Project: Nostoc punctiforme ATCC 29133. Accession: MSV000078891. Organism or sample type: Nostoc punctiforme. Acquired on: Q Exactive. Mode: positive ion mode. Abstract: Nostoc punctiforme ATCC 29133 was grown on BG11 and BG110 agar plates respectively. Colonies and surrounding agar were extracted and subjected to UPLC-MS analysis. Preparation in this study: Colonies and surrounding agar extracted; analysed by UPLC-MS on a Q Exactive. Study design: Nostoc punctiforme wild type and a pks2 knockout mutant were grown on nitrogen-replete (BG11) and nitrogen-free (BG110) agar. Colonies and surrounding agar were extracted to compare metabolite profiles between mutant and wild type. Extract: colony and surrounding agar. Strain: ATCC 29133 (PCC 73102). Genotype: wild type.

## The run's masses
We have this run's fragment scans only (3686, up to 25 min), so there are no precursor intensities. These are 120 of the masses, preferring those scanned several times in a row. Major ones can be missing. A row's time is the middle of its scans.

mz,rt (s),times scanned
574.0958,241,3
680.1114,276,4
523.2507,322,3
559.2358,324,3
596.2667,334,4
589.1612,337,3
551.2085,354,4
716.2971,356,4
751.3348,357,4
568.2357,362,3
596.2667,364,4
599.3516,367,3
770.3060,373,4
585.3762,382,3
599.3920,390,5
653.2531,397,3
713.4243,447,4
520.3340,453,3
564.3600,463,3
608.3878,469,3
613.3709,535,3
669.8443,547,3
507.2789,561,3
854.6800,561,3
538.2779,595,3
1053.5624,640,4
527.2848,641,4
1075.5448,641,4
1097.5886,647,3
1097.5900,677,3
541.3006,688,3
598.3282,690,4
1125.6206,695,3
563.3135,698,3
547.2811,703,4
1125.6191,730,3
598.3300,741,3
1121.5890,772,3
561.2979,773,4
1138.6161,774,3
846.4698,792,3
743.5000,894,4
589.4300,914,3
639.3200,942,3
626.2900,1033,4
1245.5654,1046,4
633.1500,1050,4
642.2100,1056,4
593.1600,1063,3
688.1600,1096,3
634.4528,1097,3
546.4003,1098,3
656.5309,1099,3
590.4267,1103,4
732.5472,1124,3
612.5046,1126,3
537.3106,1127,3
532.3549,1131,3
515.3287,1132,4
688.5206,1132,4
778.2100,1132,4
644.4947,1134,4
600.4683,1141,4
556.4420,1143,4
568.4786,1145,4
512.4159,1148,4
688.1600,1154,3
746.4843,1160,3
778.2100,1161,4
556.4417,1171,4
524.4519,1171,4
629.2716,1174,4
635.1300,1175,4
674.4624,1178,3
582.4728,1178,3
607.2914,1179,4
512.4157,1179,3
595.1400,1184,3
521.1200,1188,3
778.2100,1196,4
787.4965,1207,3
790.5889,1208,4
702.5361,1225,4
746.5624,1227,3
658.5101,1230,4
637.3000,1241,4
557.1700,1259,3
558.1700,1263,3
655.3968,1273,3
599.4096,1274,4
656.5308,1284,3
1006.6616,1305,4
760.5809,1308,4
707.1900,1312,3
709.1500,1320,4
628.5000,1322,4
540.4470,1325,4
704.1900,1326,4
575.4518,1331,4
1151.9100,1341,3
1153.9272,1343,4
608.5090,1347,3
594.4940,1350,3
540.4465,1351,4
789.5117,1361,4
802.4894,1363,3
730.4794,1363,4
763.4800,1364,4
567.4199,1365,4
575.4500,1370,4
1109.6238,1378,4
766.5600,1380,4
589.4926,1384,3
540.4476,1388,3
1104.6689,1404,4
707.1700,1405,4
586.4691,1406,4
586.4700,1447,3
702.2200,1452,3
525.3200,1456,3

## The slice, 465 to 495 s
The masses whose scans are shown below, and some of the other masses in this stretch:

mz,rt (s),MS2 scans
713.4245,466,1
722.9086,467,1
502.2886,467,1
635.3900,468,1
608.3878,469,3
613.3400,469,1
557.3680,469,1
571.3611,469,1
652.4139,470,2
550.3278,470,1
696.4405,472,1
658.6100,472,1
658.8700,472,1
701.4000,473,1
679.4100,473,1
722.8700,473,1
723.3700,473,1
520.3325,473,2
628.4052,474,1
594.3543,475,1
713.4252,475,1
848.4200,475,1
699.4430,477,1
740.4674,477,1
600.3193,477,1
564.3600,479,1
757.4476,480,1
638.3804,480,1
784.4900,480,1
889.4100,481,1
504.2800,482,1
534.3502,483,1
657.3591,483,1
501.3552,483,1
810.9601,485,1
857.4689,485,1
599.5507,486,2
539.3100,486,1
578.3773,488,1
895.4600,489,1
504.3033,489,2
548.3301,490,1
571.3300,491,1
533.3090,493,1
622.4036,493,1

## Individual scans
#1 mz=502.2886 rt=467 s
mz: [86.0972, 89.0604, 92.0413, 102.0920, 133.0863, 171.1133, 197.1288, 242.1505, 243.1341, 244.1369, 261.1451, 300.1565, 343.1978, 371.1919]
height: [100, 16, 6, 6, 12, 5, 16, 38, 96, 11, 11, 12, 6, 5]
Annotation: Best ion formula, uncertain: C22H40N5O8+. Confidence 0.60.
Peak formulas, by exact mass: 86.0972: C5H12N+; 89.0604: C4H9O2+; 102.0920: C5H12NO+; 133.0863: C6H13O3+; 171.1133: C8H15N2O2+; 197.1288: C10H17N2O2+; 242.1505: C11H20N3O3+; 243.1341: C11H19N2O4+; 261.1451: C11H21N2O5+; 300.1565: C13H22N3O5+; 343.1978: C15H27N4O5+ (loss of C7H13NO3)

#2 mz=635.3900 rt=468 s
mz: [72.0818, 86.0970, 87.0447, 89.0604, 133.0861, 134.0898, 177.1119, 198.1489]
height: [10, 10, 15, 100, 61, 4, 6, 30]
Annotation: Small ions: 89.0604 C4H9O2+, 87.0447 C4H7O2+, 86.0970 C5H12N+, 72.0818 C4H10N+. No confident formula. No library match.

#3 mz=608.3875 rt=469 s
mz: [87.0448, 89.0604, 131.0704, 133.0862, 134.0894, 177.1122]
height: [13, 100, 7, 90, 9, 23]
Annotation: Tentative: HO-PEG13-OH (C26H54O14, [M+NH4]+), OCCOCCOCCOCCOCCOCCOCCOCCOCCOCCOCCOCCOCCO, or a close isomer.
Peak formulas, by exact mass: 87.0448: C4H7O2+; 89.0604: C4H9O2+; 133.0862: C6H13O3+; 177.1122: C8H17O4+

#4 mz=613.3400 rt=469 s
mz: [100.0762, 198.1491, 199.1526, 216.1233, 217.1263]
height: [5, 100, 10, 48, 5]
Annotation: The ion is C26H54NaO14+. Another ion of the same compound would help confirm this. Some main peaks are unassigned, so the spectrum may be mixed.

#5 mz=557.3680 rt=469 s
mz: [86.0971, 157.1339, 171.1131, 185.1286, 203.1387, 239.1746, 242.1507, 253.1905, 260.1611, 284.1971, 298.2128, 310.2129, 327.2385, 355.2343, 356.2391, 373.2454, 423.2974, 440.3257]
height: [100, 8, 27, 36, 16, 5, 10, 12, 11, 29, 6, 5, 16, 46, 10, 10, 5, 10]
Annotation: Ion C26H49N6O7+, likely [M+H]+ of C26H48N6O7; structure open. Confidence 0.88.
Peak formulas, by exact mass: 86.0971: C5H12N+; 157.1339: C8H17N2O+; 171.1131: C8H15N2O2+; 185.1286: C9H17N2O2+; 242.1507: C11H20N3O3+; 253.1905: C12H23N5O+•; 260.1611: C11H22N3O4+; 310.2129: C16H28N3O3+; 355.2343: C17H31N4O4+; 373.2454: C17H33N4O5+ (loss of C9H16N2O2); 423.2974: C22H39N4O4+ (loss of C4H10N2O3); 440.3257: C22H42N5O4+ (loss of C4H7NO3)

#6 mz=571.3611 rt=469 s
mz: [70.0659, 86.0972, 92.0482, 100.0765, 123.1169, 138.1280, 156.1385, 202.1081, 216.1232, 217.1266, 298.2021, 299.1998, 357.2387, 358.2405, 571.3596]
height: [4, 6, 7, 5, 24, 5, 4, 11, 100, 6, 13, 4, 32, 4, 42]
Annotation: Small ions: 138.1280 C9H16N+, 123.1169 C9H15+, 100.0765 C5H10NO+, 86.0972 C5H12N+. No confident formula. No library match.

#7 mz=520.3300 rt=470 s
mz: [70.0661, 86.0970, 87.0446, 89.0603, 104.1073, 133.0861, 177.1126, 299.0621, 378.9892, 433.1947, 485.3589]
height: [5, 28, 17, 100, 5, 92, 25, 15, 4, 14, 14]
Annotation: The ion is C22H50NO12+. Confidence 0.98. Likely class: Organooxygen compounds.
Peak formulas, by exact mass: 87.0446: C4H7O2+; 89.0603: C4H9O2+; 133.0861: C6H13O3+; 177.1126: C8H17O4+

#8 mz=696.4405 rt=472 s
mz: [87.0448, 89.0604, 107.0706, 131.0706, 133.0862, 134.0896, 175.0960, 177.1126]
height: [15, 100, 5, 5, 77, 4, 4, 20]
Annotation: [M+NH4]+ of C30H62O16, probably HO-PEG15-OH, OCCOCCOCCOCCOCCOCCOCCOCCOCCOCCOCCOCCOCCOCCOCCO. Confidence 0.89. Likely class: Organooxygen compounds.
Candidates for C30H62O16 [M+NH4]+, with the chance of each: HO-PEG15-OH, OCCOCCOCCOCCOCCOCCOCCOCCOCCOCCOCCOCCOCCOCCOCCO (89%); not listed (11%)
Peak formulas, by exact mass: 87.0448: C4H7O2+; 89.0604: C4H9O2+; 107.0706: C4H11O3+; 131.0706: C6H11O3+; 133.0862: C6H13O3+; 177.1126: C8H17O4+

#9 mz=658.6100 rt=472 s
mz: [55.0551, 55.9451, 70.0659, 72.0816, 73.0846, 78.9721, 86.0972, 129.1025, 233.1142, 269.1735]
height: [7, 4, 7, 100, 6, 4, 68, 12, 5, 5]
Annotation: Small ions: 86.0972 C5H12N+, 72.0816 C4H10N+, 70.0659 C4H8N+, 55.0551 C4H7+. No confident formula. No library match.

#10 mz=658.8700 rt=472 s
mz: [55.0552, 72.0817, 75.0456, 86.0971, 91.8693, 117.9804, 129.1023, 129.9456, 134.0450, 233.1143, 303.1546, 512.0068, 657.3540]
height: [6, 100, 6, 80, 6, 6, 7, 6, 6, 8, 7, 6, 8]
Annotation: Small ions: 86.0971 C5H12N+, 72.0817 C4H10N+, 55.0552 C4H7+. No confident formula. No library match.

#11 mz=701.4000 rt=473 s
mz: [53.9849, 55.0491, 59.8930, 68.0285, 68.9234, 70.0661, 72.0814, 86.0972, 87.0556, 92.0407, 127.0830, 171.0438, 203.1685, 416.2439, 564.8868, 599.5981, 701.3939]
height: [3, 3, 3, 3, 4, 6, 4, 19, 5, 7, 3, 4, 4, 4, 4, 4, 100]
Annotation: Small ions: 87.0556 C3H7N2O+, 86.0972 C5H12N+, 72.0814 C4H10N+, 70.0661 C4H8N+. No confident formula. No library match.

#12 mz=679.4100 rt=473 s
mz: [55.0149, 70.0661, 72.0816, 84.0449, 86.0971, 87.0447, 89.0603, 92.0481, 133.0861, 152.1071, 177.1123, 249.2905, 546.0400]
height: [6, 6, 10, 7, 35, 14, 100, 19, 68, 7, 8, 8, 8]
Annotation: Small ions: 89.0603 C4H9O2+, 87.0447 C4H7O2+, 86.0971 C5H12N+, 84.0449 C4H6NO+, 72.0816 C4H10N+, 70.0661 C4H8N+. No confident formula. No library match.

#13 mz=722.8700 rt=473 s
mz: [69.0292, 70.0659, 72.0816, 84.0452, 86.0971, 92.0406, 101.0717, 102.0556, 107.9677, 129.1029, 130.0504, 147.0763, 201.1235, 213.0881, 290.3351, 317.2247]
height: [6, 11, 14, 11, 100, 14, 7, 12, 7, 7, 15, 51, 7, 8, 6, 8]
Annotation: Small ions: 147.0763 C5H11N2O3+, 130.0504 C5H8NO3+, 129.1029 C6H13N2O+, 102.0556 C4H8NO2+, 101.0717 C4H9N2O+, 86.0971 C5H12N+, 84.0452 C4H6NO+, 72.0816 C4H10N+, 70.0659 C4H8N+. No confident formula. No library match.

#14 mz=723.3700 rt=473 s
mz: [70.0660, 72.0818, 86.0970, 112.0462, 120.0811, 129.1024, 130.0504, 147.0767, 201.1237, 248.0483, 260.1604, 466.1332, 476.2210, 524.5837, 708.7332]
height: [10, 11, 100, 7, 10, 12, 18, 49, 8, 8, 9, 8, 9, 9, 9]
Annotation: Small ions: 147.0767 C5H11N2O3+, 130.0504 C5H8NO3+, 120.0811 C8H10N+, 86.0970 C5H12N+, 72.0818 C4H10N+, 70.0660 C4H8N+. No confident formula. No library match.

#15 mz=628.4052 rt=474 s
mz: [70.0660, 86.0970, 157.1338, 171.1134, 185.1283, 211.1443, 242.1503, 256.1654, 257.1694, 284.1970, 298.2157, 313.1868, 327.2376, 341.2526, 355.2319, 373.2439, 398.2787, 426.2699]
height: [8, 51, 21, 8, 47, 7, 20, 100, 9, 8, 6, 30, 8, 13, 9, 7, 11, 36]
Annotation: Small ions: 86.0970 C5H12N+, 70.0660 C4H8N+. No confident formula. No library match.

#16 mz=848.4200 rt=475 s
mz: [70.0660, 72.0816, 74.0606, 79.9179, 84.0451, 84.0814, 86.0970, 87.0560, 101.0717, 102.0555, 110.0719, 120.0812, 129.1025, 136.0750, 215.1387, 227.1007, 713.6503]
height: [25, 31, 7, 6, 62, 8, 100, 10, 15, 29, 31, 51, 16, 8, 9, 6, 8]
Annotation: Small ions: 120.0812 C8H10N+, 102.0555 C4H8NO2+, 101.0717 C4H9N2O+, 87.0560 C3H7N2O+, 86.0970 C5H12N+, 84.0814 C5H10N+, 84.0451 C4H6NO+, 74.0606 C3H8NO+, 72.0816 C4H10N+, 70.0660 C4H8N+. No confident formula. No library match.

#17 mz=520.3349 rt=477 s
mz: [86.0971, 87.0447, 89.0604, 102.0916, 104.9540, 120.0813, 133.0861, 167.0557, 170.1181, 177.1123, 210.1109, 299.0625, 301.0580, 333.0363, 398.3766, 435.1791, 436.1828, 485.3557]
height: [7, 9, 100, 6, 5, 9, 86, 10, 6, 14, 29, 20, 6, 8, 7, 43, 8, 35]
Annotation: [M+NH4]+ of C22H46O12, probably undecaethylene glycol, OCCOCCOCCOCCOCCOCCOCCOCCOCCOCCOCCO. Confidence 0.83.
Candidates for C22H46O12 [M+NH4]+, with the chance of each: undecaethylene glycol, OCCOCCOCCOCCOCCOCCOCCOCCOCCOCCOCCO (83%); CCOC(O)COCCOCCOCCOCCOCCOCCOCCOCCOCCO (5%); not listed (12%)
Peak formulas, by exact mass: 87.0447: C4H7O2+; 89.0604: C4H9O2+; 133.0861: C6H13O3+; 167.0557: C5H11O6+; 170.1181: C9H16NO2+; 177.1123: C8H17O4+

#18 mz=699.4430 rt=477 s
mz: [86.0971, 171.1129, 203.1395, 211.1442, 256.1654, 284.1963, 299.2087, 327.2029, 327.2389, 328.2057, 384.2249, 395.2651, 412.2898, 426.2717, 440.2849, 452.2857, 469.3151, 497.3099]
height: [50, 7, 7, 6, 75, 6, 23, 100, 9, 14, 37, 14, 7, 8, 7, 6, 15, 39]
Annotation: Small ions: 86.0971 C5H12N+. No confident formula. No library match.

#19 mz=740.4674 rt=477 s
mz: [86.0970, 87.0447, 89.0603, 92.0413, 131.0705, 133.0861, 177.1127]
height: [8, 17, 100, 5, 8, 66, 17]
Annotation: [M+NH4]+ of C32H66O17, probably HO-PEG16-OH, OCCOCCOCCOCCOCCOCCOCCOCCOCCOCCOCCOCCOCCOCCOCCOCCO. Confidence 0.84. Likely class: Organooxygen compounds.
Candidates for C32H66O17 [M+NH4]+, with the chance of each: HO-PEG16-OH, OCCOCCOCCOCCOCCOCCOCCOCCOCCOCCOCCOCCOCCOCCOCCOCCO (84%); not listed (16%)
Peak formulas, by exact mass: 87.0447: C4H7O2+; 89.0603: C4H9O2+; 131.0705: C6H11O3+; 133.0861: C6H13O3+; 177.1127: C8H17O4+

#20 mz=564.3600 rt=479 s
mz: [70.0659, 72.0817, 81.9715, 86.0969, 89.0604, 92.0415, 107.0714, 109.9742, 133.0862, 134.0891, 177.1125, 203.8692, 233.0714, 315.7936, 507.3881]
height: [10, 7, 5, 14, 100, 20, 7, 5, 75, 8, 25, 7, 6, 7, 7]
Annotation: dodecaethylene glycol, OCCOCCOCCOCCOCCOCCOCCOCCOCCOCCOCCOCCO; C24H50O13, [M+NH4]+. No standard was run. Confidence 0.92. Likely class: Organooxygen compounds.
Candidates for C24H50O13 [M+NH4]+, with the chance of each: dodecaethylene glycol, OCCOCCOCCOCCOCCOCCOCCOCCOCCOCCOCCOCCO (92%); not listed (8%)
Peak formulas, by exact mass: 89.0604: C4H9O2+; 107.0714: C4H11O3+; 133.0862: C6H13O3+; 177.1125: C8H17O4+

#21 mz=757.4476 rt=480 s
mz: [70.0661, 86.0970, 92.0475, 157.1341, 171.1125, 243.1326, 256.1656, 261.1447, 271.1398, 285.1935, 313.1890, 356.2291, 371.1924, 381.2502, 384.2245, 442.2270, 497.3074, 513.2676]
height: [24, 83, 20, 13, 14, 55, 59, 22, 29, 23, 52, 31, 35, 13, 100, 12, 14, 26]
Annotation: Small ions: 86.0970 C5H12N+, 70.0661 C4H8N+. No confident formula. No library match.

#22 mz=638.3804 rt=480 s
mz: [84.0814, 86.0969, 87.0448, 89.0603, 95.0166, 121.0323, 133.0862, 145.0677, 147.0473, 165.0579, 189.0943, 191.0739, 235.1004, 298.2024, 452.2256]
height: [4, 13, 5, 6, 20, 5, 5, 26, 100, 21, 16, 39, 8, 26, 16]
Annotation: Small ions: 89.0603 C4H9O2+, 86.0969 C5H12N+. No confident formula. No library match.

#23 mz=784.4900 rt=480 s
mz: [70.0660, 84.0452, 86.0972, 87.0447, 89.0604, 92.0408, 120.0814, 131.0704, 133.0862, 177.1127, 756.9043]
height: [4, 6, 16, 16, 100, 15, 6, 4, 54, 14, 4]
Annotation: [M+NH4]+ of C34H70O18, probably HO-PEG17-OH, OCCOCCOCCOCCOCCOCCOCCOCCOCCOCCOCCOCCOCCOCCOCCOCCOCCO. Confidence 0.84. Likely class: Organooxygen compounds.
Candidates for C34H70O18 [M+NH4]+, with the chance of each: HO-PEG17-OH, OCCOCCOCCOCCOCCOCCOCCOCCOCCOCCOCCOCCOCCOCCOCCOCCOCCO (84%); not listed (16%)
Peak formulas, by exact mass: 87.0447: C4H7O2+; 89.0604: C4H9O2+; 131.0704: C6H11O3+; 133.0862: C6H13O3+; 177.1127: C8H17O4+

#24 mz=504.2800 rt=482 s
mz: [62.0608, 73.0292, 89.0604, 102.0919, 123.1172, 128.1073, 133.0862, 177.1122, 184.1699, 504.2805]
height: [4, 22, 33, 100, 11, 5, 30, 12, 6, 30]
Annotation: Ranked ion formulas (unconfirmed): C24H42NO10+, score 0.73. Assuming C24H42NO10+: fragment formulas: 184.1699 C11H22NO+, 177.1122 C8H17O4+, 133.0862 C6H13O3+, 123.1172 C9H15+, 89.0604 C4H9O2+, 73.0292 C3H5O2+. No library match.

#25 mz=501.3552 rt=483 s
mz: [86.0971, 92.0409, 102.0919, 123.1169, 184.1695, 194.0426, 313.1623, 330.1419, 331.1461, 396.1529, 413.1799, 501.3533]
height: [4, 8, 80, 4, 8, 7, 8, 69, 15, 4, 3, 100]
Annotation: Small ions: 102.0919 C5H12NO+, 86.0971 C5H12N+. No confident formula. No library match.

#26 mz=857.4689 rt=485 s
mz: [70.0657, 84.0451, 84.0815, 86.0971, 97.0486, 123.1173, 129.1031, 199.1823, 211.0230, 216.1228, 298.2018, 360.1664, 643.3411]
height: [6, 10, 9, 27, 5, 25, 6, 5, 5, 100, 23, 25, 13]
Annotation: Small ions: 129.1031 C6H13N2O+, 123.1173 C9H15+, 86.0971 C5H12N+, 84.0815 C5H10N+, 84.0451 C4H6NO+, 70.0657 C4H8N+. No confident formula. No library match.

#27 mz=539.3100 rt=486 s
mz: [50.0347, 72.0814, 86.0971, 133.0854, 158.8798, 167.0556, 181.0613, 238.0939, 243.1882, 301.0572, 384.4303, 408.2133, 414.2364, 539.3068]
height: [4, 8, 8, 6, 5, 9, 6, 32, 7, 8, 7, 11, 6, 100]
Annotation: Small ions: 86.0971 C5H12N+, 72.0814 C4H10N+. No confident formula. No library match.

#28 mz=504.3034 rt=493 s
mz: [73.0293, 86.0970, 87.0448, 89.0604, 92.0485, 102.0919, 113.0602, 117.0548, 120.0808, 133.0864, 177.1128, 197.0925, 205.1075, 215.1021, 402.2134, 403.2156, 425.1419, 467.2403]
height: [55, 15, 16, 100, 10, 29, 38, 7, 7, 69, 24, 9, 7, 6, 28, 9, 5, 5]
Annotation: The ion is C21H46NO12+. Confidence 0.97. Likely class: Carboxylic acids and derivatives.
Peak formulas, by exact mass: 73.0293: C3H5O2+; 87.0448: C4H7O2+; 89.0604: C4H9O2+; 113.0602: C6H9O2+; 117.0548: C5H9O3+; 133.0864: C6H13O3+; 177.1128: C8H17O4+; 205.1075: C9H17O5+; 402.2134: C19H32NO8+

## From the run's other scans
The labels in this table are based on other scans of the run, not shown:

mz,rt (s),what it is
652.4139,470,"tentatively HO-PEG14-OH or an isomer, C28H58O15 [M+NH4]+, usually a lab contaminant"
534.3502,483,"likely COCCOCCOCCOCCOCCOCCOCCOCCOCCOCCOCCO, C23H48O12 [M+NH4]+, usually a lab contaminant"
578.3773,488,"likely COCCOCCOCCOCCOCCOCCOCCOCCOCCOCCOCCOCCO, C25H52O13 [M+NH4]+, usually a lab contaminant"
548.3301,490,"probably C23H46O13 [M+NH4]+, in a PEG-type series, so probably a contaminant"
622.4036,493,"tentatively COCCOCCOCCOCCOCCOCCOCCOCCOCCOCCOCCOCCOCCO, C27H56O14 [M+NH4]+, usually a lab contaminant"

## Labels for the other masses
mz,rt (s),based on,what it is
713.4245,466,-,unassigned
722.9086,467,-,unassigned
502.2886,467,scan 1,tentatively C22H40N5O8+
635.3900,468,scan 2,unassigned
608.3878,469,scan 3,"tentatively HO-PEG13-OH or an isomer, C26H54O14 [M+NH4]+, usually a lab contaminant"
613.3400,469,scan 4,probably C26H54NaO14+ (the spectrum may be mixed)
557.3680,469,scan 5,probably C26H48N6O7 [M+H]+
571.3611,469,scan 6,unassigned
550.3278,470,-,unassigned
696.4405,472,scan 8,"likely HO-PEG15-OH, C30H62O16 [M+NH4]+, usually a lab contaminant"
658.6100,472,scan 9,unassigned
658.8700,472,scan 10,unassigned
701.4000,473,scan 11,unassigned
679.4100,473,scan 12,unassigned
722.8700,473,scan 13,unassigned
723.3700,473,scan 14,unassigned
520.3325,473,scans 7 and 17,"likely undecaethylene glycol, C22H46O12 [M+NH4]+, usually a lab contaminant"
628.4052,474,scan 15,unassigned
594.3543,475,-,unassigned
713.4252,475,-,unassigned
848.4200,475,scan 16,unassigned
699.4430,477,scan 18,unassigned
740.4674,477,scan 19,"likely HO-PEG16-OH, C32H66O17 [M+NH4]+, usually a lab contaminant"
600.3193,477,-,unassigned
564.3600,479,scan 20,"dodecaethylene glycol, C24H50O13 [M+NH4]+, usually a lab contaminant"
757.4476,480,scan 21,unassigned
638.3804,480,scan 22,unassigned
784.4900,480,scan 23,"likely HO-PEG17-OH, C34H70O18 [M+NH4]+, usually a lab contaminant"
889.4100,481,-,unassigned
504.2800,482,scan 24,unassigned
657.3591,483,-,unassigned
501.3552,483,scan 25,unassigned
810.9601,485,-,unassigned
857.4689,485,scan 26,unassigned
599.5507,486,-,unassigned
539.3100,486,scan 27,unassigned
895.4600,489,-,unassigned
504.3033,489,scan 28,"C21H46NO12+, in a PEG-type series, so probably a contaminant"
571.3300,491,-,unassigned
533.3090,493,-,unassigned